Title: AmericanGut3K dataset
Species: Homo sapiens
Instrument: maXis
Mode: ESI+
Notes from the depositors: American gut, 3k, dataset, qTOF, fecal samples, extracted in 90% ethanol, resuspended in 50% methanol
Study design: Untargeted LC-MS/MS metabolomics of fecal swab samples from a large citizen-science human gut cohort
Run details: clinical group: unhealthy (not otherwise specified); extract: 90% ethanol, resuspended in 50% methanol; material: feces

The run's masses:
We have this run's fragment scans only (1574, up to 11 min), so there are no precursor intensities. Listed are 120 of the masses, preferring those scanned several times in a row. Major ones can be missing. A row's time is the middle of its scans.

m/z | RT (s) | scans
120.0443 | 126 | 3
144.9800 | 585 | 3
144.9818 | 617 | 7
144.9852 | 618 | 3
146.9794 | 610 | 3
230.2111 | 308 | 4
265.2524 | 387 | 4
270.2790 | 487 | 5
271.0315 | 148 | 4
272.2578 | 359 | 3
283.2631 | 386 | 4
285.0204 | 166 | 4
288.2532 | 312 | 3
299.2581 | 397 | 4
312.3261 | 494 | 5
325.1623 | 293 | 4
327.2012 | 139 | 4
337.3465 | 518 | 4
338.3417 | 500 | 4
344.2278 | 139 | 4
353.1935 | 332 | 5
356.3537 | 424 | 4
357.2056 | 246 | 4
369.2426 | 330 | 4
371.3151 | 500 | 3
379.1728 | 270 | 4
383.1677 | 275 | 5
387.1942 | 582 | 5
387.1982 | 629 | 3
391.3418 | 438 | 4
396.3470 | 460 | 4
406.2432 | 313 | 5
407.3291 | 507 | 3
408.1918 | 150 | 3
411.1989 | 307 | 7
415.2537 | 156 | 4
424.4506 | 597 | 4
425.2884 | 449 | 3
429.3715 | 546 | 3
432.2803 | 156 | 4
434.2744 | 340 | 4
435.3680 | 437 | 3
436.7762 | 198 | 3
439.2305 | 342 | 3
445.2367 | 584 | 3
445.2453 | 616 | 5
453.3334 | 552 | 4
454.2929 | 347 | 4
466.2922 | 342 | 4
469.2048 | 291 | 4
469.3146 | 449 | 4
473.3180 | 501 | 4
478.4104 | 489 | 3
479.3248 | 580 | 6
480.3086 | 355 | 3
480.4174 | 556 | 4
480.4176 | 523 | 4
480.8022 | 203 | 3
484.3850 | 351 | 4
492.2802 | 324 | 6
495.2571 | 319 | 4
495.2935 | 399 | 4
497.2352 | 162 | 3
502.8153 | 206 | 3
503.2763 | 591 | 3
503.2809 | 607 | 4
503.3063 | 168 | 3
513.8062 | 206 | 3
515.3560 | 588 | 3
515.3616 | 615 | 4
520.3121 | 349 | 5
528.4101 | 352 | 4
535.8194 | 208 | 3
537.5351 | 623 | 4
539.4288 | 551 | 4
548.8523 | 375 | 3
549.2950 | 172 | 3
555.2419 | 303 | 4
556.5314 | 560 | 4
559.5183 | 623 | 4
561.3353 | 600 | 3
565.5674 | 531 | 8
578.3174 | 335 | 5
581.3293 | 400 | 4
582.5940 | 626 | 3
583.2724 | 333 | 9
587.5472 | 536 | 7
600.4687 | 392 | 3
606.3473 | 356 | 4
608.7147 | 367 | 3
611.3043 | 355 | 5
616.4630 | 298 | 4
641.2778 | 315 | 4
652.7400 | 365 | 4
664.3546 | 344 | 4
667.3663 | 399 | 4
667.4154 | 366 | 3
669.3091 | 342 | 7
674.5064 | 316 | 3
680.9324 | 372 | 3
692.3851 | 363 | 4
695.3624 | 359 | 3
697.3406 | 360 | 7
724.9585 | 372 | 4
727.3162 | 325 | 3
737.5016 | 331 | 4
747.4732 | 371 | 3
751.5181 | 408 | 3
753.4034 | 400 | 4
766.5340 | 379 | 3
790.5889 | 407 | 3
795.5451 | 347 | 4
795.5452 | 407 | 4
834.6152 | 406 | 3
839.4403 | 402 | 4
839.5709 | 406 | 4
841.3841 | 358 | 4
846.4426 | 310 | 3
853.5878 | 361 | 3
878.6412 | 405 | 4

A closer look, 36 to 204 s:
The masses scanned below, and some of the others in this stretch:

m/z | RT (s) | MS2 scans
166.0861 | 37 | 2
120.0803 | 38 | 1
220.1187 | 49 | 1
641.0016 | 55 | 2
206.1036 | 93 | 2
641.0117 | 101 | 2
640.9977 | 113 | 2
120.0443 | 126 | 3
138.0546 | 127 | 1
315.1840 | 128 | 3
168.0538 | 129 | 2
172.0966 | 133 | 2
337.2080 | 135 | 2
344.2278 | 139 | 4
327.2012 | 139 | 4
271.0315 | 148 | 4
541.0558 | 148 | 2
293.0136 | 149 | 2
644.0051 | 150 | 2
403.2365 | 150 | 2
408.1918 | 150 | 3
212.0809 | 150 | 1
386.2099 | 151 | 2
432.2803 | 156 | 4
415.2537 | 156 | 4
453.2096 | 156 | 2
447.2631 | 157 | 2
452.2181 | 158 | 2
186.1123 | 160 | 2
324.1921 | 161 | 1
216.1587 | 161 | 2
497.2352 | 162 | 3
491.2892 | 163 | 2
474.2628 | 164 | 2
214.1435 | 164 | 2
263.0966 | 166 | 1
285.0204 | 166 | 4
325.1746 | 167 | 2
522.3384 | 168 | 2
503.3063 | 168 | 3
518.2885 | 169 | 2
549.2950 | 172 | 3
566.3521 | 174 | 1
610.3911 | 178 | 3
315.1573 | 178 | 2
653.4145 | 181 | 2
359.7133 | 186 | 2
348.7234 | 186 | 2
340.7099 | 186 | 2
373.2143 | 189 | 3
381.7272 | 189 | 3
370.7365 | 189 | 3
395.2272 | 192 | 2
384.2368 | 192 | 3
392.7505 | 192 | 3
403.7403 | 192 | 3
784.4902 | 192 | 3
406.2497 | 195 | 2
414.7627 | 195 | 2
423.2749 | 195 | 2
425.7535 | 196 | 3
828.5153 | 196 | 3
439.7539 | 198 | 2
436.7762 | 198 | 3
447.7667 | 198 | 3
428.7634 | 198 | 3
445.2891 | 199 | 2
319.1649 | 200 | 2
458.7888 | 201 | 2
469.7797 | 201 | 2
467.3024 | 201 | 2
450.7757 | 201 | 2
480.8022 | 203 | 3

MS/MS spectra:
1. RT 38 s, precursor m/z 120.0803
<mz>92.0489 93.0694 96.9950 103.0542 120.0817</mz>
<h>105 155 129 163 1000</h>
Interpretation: The ion is C8H10N+. May be an in-source fragment.
Peak formulas, by exact mass: 120.0817: C8H10N+ (precursor); 103.0542: C8H7+ (loss of NH3); 93.0694: C7H9+ (loss of HCN); 92.0489: C6H6N+ (loss of C2H4)

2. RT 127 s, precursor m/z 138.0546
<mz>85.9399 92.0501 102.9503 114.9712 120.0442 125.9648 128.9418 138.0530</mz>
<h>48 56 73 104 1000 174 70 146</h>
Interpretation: The ion is C7H8NO2+.
Peak formulas, by exact mass: 120.0442: C7H6NO+ (loss of H2O); 92.0501: C6H6N+ (loss of CH2O2)

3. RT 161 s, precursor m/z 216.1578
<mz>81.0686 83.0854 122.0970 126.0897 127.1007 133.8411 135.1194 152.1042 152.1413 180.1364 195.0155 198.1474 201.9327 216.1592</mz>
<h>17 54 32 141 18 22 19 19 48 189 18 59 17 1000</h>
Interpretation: The ion is C11H22NO3+. A better scan would help confirm this.

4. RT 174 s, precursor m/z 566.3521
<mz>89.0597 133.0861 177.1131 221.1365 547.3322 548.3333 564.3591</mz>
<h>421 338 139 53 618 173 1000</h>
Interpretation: Low-mass fragments fit 133.0861 C6H13O3+, 89.0597 C4H9O2+. Commonly read as 133.0861 (polyethylene glycol unit), 89.0597 (polyethylene glycol unit), though other structures fit. No formula scored well. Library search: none.

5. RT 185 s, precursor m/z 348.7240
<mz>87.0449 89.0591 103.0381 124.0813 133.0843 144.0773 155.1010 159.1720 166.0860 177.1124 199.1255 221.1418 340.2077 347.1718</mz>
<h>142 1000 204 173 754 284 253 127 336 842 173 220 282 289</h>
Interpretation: Low-mass fragments fit 103.0381 C4H7O3+, 89.0591 C4H9O2+, 87.0449 C4H7O2+. Commonly read as 89.0591 (polyethylene glycol unit), though other structures fit. No formula scored well. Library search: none.

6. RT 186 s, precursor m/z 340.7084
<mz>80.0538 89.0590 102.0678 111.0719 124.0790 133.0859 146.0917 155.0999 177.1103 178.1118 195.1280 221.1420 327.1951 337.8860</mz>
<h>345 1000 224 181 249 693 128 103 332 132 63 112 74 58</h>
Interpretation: Low-mass fragments fit 133.0859 C6H13O3+, 89.0590 C4H9O2+. Commonly read as 133.0859 (polyethylene glycol unit), 89.0590 (polyethylene glycol unit), though other structures fit. No formula scored well. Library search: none.

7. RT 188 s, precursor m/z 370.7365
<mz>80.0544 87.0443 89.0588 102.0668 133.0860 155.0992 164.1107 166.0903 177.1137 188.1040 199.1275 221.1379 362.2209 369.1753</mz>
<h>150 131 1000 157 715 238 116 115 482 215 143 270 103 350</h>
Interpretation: Low-mass fragments fit 133.0860 C6H13O3+, 89.0588 C4H9O2+, 87.0443 C4H7O2+. Commonly read as 133.0860 (polyethylene glycol unit), 89.0588 (polyethylene glycol unit), though other structures fit. No formula scored well. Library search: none.

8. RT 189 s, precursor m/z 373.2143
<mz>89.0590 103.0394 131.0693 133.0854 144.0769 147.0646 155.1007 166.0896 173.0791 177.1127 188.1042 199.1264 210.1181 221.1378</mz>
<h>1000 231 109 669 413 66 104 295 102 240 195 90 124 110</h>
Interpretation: Probably not a sample metabolite as such: magnesium adduct ion, MgC11H33N4O8+.

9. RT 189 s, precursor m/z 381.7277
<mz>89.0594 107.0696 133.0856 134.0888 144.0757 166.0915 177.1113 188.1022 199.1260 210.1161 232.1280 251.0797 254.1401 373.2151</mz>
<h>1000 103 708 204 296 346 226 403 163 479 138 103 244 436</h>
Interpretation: Low-mass fragments fit 144.0757 C5H10N3O2+, 107.0696 C4H11O3+, 89.0594 C4H9O2+. Commonly read as 89.0594 (polyethylene glycol unit), though other structures fit. No formula scored well. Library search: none.

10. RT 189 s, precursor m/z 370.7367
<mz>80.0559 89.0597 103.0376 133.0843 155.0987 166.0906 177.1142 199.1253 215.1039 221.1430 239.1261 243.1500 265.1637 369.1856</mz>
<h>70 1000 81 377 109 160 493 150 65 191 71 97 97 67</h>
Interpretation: Low-mass fragments fit 89.0597 C4H9O2+. Commonly read as 89.0597 (polyethylene glycol unit), though other structures fit. No formula scored well. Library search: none.

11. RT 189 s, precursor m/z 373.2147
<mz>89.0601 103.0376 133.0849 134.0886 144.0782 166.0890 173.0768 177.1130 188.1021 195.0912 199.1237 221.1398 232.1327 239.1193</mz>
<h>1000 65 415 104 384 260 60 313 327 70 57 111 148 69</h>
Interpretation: Probably not a sample metabolite as such: magnesium adduct ion, MgC11H33N4O8+.

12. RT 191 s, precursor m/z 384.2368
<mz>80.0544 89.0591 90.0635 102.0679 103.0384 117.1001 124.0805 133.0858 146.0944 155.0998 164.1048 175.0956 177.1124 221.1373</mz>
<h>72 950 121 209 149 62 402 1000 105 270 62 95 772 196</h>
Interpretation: Best ion formula, uncertain: C20H34NO6+. A better scan would help confirm this.
Peak formulas, by exact mass: 221.1373: C10H21O5+ (loss of C10H13NO); 175.0956: C8H15O4+; 133.0858: C6H13O3+; 103.0384: C4H7O3+; 89.0591: C4H9O2+

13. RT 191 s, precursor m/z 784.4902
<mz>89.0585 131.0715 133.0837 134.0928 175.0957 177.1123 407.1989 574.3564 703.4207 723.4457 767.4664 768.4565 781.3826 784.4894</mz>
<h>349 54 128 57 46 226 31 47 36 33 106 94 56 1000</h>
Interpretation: Best ion formula, uncertain: C34H74NO18+.
Peak formulas, by exact mass: 784.4894: C34H74NO18+ (precursor); 768.4565: C33H70NO18+ (loss of CH4); 767.4664: C34H71O18+ (loss of NH3); 407.1989: C29H27O2+; 175.0957: C8H15O4+; 89.0585: C4H9O2+

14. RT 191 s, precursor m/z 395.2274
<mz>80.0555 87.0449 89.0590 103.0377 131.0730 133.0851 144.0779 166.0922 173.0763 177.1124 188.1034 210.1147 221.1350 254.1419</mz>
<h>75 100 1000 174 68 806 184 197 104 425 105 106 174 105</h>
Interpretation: Best ion formula, uncertain: C18H35O9+. This ion alone may not settle the call.
Peak formulas, by exact mass: 133.0851: C6H13O3+; 103.0377: C4H7O3+; 89.0590: C4H9O2+; 87.0449: C4H7O2+

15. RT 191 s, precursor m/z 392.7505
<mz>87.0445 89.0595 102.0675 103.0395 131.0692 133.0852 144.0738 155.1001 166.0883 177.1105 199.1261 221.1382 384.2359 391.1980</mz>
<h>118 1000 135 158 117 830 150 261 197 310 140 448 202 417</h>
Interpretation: Low-mass fragments fit 103.0395 C4H7O3+, 89.0595 C4H9O2+, 87.0445 C4H7O2+. Commonly read as 89.0595 (polyethylene glycol unit), though other structures fit. No formula scored well. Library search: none.

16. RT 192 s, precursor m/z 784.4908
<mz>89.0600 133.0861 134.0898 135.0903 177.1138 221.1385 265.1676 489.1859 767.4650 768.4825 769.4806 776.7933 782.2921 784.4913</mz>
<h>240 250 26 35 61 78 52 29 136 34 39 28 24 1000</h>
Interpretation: Best ion formula, uncertain: C34H74NO18+. Likely class: Organooxygen compounds.
Peak formulas, by exact mass: 784.4913: C34H74NO18+ (precursor); 767.4650: C34H71O18+ (loss of NH3); 265.1676: C15H23NO3+•; 221.1385: C10H21O5+; 133.0861: C6H13O3+; 89.0600: C4H9O2+

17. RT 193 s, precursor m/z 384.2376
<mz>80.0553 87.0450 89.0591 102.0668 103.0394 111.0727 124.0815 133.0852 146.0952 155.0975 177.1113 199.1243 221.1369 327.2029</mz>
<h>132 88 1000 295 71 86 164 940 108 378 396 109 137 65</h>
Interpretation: C20H34NO6+; most likely C20H33NO6 as [M+H]+. No structure assigned. A better scan would help confirm this.
Peak formulas, by exact mass: 221.1369: C10H21O5+ (loss of C10H13NO); 146.0952: C10H12N+; 133.0852: C6H13O3+; 103.0394: C4H7O3+; 89.0591: C4H9O2+

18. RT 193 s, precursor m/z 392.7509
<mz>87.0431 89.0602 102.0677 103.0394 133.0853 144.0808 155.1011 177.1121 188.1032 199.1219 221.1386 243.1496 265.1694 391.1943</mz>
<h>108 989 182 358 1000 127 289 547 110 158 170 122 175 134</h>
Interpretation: Low-mass fragments fit 144.0808 C10H10N+, 103.0394 C4H7O3+, 89.0602 C4H9O2+, 87.0431 C4H7O2+. Commonly read as 89.0602 (polyethylene glycol unit), though other structures fit. No formula scored well. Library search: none.

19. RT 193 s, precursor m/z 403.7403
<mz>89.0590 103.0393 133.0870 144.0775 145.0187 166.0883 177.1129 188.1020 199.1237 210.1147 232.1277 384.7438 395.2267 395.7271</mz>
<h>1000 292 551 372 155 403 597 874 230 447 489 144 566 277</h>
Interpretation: Low-mass fragments fit 103.0393 C4H7O3+, 89.0590 C4H9O2+. Commonly read as 89.0590 (polyethylene glycol unit), though other structures fit. No formula scored well. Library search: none.

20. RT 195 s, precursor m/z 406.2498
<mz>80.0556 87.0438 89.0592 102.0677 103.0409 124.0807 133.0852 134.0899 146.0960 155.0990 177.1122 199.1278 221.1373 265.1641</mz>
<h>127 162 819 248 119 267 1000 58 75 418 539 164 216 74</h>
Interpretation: Low-mass fragments fit 146.0960 C10H12N+, 89.0592 C4H9O2+, 87.0438 C4H7O2+. Commonly read as 89.0592 (polyethylene glycol unit), though other structures fit. No formula scored well. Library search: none.

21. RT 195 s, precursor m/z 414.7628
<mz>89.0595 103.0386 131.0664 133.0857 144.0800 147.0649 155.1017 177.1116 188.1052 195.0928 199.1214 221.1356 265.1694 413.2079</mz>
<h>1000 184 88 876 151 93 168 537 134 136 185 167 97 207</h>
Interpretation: Low-mass fragments fit 144.0800 C10H10N+, 103.0386 C4H7O3+, 89.0595 C4H9O2+. Commonly read as 89.0595 (polyethylene glycol unit), though other structures fit. No formula scored well. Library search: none.

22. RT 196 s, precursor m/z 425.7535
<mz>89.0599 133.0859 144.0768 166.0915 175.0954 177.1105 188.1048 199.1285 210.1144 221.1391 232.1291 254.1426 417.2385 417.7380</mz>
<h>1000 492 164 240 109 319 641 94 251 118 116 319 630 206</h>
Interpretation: Low-mass fragments fit 133.0859 C6H13O3+, 89.0599 C4H9O2+. Commonly read as 133.0859 (polyethylene glycol unit), 89.0599 (polyethylene glycol unit), though other structures fit. No formula scored well. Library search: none.

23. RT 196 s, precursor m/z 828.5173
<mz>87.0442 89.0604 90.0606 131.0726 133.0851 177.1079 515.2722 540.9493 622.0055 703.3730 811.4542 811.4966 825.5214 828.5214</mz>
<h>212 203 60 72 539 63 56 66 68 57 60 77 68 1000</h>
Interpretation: Low-mass fragments fit 89.0604 C4H9O2+, 87.0442 C4H7O2+. Commonly read as 89.0604 (polyethylene glycol unit), though other structures fit. No formula scored well. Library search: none.

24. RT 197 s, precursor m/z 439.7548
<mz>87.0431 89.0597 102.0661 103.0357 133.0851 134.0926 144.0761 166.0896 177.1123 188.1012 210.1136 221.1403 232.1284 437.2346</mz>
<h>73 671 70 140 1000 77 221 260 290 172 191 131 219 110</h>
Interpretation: Low-mass fragments fit 144.0761 C5H10N3O2+, 89.0597 C4H9O2+, 87.0431 C4H7O2+. Commonly read as 89.0597 (polyethylene glycol unit), though other structures fit. No formula scored well. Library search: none.

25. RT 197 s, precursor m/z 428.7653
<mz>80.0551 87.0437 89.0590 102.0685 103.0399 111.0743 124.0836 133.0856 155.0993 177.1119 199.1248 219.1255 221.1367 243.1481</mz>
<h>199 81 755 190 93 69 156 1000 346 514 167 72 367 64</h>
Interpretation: Low-mass fragments fit 89.0590 C4H9O2+, 87.0437 C4H7O2+. Commonly read as 89.0590 (polyethylene glycol unit), though other structures fit. No formula scored well. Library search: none.

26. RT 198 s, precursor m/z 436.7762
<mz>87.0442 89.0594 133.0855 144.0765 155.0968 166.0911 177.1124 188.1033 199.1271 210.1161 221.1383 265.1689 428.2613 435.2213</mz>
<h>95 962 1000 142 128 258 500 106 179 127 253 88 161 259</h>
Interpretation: Low-mass fragments fit 89.0594 C4H9O2+, 87.0442 C4H7O2+. Commonly read as 89.0594 (polyethylene glycol unit), though other structures fit. No formula scored well. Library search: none.

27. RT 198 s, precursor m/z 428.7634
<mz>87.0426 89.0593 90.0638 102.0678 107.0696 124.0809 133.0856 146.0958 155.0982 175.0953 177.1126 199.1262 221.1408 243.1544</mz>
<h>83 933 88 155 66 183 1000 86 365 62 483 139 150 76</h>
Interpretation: Low-mass fragments fit 146.0958 C10H12N+, 107.0696 C4H11O3+, 89.0593 C4H9O2+. Commonly read as 89.0593 (polyethylene glycol unit), though other structures fit. No formula scored well. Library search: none.

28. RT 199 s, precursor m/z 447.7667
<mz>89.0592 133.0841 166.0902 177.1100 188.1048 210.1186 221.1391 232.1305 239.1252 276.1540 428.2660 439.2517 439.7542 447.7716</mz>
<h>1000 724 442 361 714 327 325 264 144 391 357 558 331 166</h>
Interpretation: Low-mass fragments fit 89.0592 C4H9O2+. Commonly read as 89.0592 (polyethylene glycol unit), though other structures fit. No formula scored well. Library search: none.

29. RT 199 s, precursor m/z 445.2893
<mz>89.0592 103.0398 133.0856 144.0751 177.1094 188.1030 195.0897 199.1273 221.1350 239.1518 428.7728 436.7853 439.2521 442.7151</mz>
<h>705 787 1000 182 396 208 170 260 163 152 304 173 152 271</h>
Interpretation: Low-mass fragments fit 103.0398 C4H7O3+, 89.0592 C4H9O2+. Commonly read as 89.0592 (polyethylene glycol unit), though other structures fit. No formula scored well. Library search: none.

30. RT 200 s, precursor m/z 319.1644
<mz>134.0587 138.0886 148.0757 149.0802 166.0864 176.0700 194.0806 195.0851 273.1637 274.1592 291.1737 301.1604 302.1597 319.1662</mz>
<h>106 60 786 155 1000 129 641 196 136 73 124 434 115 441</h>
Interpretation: C17H23N2O4+; most likely C17H22N2O4 as [M+H]+. No structure assigned.
Peak formulas, by exact mass: 319.1662: C17H23N2O4+ (precursor); 194.0806: C10H12NO3+ (loss of C7H11NO); 176.0700: C10H10NO2+ (loss of C7H13NO2); 166.0864: C9H12NO2+ (loss of C8H11NO2); 148.0757: C9H10NO+ (loss of C8H13NO3)

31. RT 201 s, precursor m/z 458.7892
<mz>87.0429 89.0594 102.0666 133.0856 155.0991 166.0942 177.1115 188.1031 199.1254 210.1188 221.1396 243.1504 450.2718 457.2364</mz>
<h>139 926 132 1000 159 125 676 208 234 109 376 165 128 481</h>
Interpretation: Low-mass fragments fit 89.0594 C4H9O2+, 87.0429 C4H7O2+. Commonly read as 89.0594 (polyethylene glycol unit), though other structures fit. No formula scored well. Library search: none.

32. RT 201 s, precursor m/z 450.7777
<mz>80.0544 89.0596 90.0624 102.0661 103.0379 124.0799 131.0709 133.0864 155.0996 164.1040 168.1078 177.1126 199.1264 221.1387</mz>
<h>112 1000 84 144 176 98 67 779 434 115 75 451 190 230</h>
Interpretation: Low-mass fragments fit 133.0864 C6H13O3+, 131.0709 C6H11O3+, 103.0379 C4H7O3+, 89.0596 C4H9O2+. Commonly read as 133.0864 (polyethylene glycol unit), 89.0596 (polyethylene glycol unit), though other structures fit. No formula scored well. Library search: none.

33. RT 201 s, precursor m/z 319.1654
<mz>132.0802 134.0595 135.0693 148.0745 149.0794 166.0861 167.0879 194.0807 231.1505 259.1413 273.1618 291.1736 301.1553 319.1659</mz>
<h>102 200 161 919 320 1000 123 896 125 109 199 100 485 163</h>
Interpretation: C17H23N2O4+; most likely C17H22N2O4 as [M+H]+. No structure assigned. A better scan would help confirm this.
Peak formulas, by exact mass: 319.1659: C17H23N2O4+ (precursor); 301.1553: C17H21N2O3+ (loss of H2O); 194.0807: C10H12NO3+ (loss of C7H11NO); 166.0861: C9H12NO2+ (loss of C8H11NO2); 148.0745: C9H10NO+ (loss of C8H13NO3); 134.0595: C8H8NO+ (loss of C9H15NO3); 132.0802: C9H10N+ (loss of C8H13NO4)

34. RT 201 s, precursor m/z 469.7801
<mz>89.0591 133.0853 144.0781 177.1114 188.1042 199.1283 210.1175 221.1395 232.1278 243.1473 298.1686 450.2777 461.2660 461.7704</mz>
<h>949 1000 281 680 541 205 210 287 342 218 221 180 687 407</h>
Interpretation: Low-mass fragments fit 89.0591 C4H9O2+. Commonly read as 89.0591 (polyethylene glycol unit), though other structures fit. No formula scored well. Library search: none.

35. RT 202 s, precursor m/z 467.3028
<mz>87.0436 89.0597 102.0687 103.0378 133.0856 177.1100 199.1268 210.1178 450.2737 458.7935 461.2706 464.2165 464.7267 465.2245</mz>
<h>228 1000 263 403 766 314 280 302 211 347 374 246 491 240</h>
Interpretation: Best ion formula, uncertain: C26H43O7+. A better scan would help confirm this. Much of the strong signal is not assigned to this ion.

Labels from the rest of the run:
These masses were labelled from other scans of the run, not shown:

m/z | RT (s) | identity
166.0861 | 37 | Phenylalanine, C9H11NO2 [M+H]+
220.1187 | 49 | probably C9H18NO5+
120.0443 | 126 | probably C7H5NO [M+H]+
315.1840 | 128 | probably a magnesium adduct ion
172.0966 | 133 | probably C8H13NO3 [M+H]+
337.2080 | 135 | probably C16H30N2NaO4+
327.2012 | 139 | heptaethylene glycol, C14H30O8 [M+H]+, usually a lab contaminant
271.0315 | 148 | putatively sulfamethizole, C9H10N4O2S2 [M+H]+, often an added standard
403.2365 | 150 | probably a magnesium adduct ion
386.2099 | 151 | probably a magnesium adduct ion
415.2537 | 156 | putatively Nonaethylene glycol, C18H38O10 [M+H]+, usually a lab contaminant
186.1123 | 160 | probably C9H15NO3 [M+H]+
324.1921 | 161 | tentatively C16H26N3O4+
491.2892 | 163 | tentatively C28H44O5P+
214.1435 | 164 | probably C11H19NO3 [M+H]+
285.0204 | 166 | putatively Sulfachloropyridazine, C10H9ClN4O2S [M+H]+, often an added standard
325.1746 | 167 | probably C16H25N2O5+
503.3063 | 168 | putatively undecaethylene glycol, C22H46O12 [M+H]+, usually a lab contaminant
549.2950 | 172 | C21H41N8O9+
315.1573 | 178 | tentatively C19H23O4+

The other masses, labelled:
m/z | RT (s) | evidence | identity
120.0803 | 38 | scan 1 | C8H10N+
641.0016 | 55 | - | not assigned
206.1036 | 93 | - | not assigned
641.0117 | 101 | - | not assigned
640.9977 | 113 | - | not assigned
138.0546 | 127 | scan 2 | C7H8NO2+
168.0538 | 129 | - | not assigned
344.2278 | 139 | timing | probably [M+NH4]+ of the molecule that gives 327.2012 (heptaethylene glycol), usually a lab contaminant
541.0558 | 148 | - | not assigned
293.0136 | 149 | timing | probably [M+Na]+ of the molecule that gives 271.0315 (putatively sulfamethizole), often an added standard
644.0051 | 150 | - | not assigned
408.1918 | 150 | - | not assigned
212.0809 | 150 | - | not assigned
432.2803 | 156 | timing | probably [M+NH4]+ of the molecule that gives 415.2537 (putatively Nonaethylene glycol), usually a lab contaminant
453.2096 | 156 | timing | probably [M+K]+ of the molecule that gives 415.2537 (putatively Nonaethylene glycol), usually a lab contaminant
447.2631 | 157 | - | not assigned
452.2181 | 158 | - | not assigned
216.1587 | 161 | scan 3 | probably C11H22NO3+
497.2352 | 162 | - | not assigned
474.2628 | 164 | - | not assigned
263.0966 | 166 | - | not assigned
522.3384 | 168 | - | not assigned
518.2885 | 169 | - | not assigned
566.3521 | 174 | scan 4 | not assigned
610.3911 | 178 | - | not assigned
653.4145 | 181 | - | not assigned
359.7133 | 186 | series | probably a PEG-type polymer or detergent, in a series 44.026 Da apart in neutral mass
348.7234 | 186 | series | probably a PEG-type polymer or detergent, in a series 44.026 Da apart in neutral mass
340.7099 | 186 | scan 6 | not assigned
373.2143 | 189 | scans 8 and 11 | probably a magnesium adduct ion
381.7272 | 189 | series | probably a PEG-type polymer or detergent, in a series 44.026 Da apart in neutral mass
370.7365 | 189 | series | probably a PEG-type polymer or detergent, in a series 44.026 Da apart in neutral mass
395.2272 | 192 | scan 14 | tentatively C18H35O9+
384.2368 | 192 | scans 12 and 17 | probably C20H33NO6 [M+H]+
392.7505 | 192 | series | probably a PEG-type polymer or detergent, in a series 44.026 Da apart in neutral mass
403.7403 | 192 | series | probably a PEG-type polymer or detergent, in a series 44.026 Da apart in neutral mass
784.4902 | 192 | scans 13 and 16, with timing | tentatively C34H74NO18+, though it may just be [2M+NH4]+ of the molecule that gives 384.2368 (C20H33NO6)
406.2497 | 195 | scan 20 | not assigned
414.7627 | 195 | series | probably a PEG-type polymer or detergent, in a series 44.026 Da apart in neutral mass
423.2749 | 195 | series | probably a PEG-type polymer or detergent, in a series 44.026 Da apart in neutral mass
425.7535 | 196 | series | probably a PEG-type polymer or detergent, in a series 44.026 Da apart in neutral mass
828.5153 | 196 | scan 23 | not assigned
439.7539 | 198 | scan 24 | not assigned
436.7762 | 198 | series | probably a PEG-type polymer or detergent, in a series 44.026 Da apart in neutral mass
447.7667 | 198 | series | probably a PEG-type polymer or detergent, in a series 44.026 Da apart in neutral mass
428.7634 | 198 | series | probably a PEG-type polymer or detergent, in a series 44.026 Da apart in neutral mass
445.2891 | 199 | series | probably a PEG-type polymer or detergent, in a series 44.026 Da apart in neutral mass
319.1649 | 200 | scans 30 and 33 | probably C17H22N2O4 [M+H]+
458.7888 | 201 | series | probably a PEG-type polymer or detergent, in a series 44.026 Da apart in neutral mass
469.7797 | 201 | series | probably a PEG-type polymer or detergent, in a series 44.026 Da apart in neutral mass
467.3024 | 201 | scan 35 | tentatively C26H43O7+ (the spectrum may be mixed), in a PEG-type series, so probably a contaminant
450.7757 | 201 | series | probably a PEG-type polymer or detergent, in a series 44.026 Da apart in neutral mass
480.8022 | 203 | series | probably a PEG-type polymer or detergent, in a series 44.026 Da apart in neutral mass

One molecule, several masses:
- At 139 s, 2 masses probably come from one molecule, heptaethylene glycol (C14H30O8), usually a lab contaminant: 327.2012 [M+H]+ and 344.2278 [M+NH4]+.
- At 148 s, 2 masses probably come from one molecule, putatively sulfamethizole (C9H10N4O2S2), often an added standard: 271.0315 [M+H]+ and 293.0136 [M+Na]+.
- At 156 s, 3 masses probably come from one molecule, putatively Nonaethylene glycol (C18H38O10), usually a lab contaminant: 415.2537 [M+H]+, 432.2803 [M+NH4]+ and 453.2096 [M+K]+.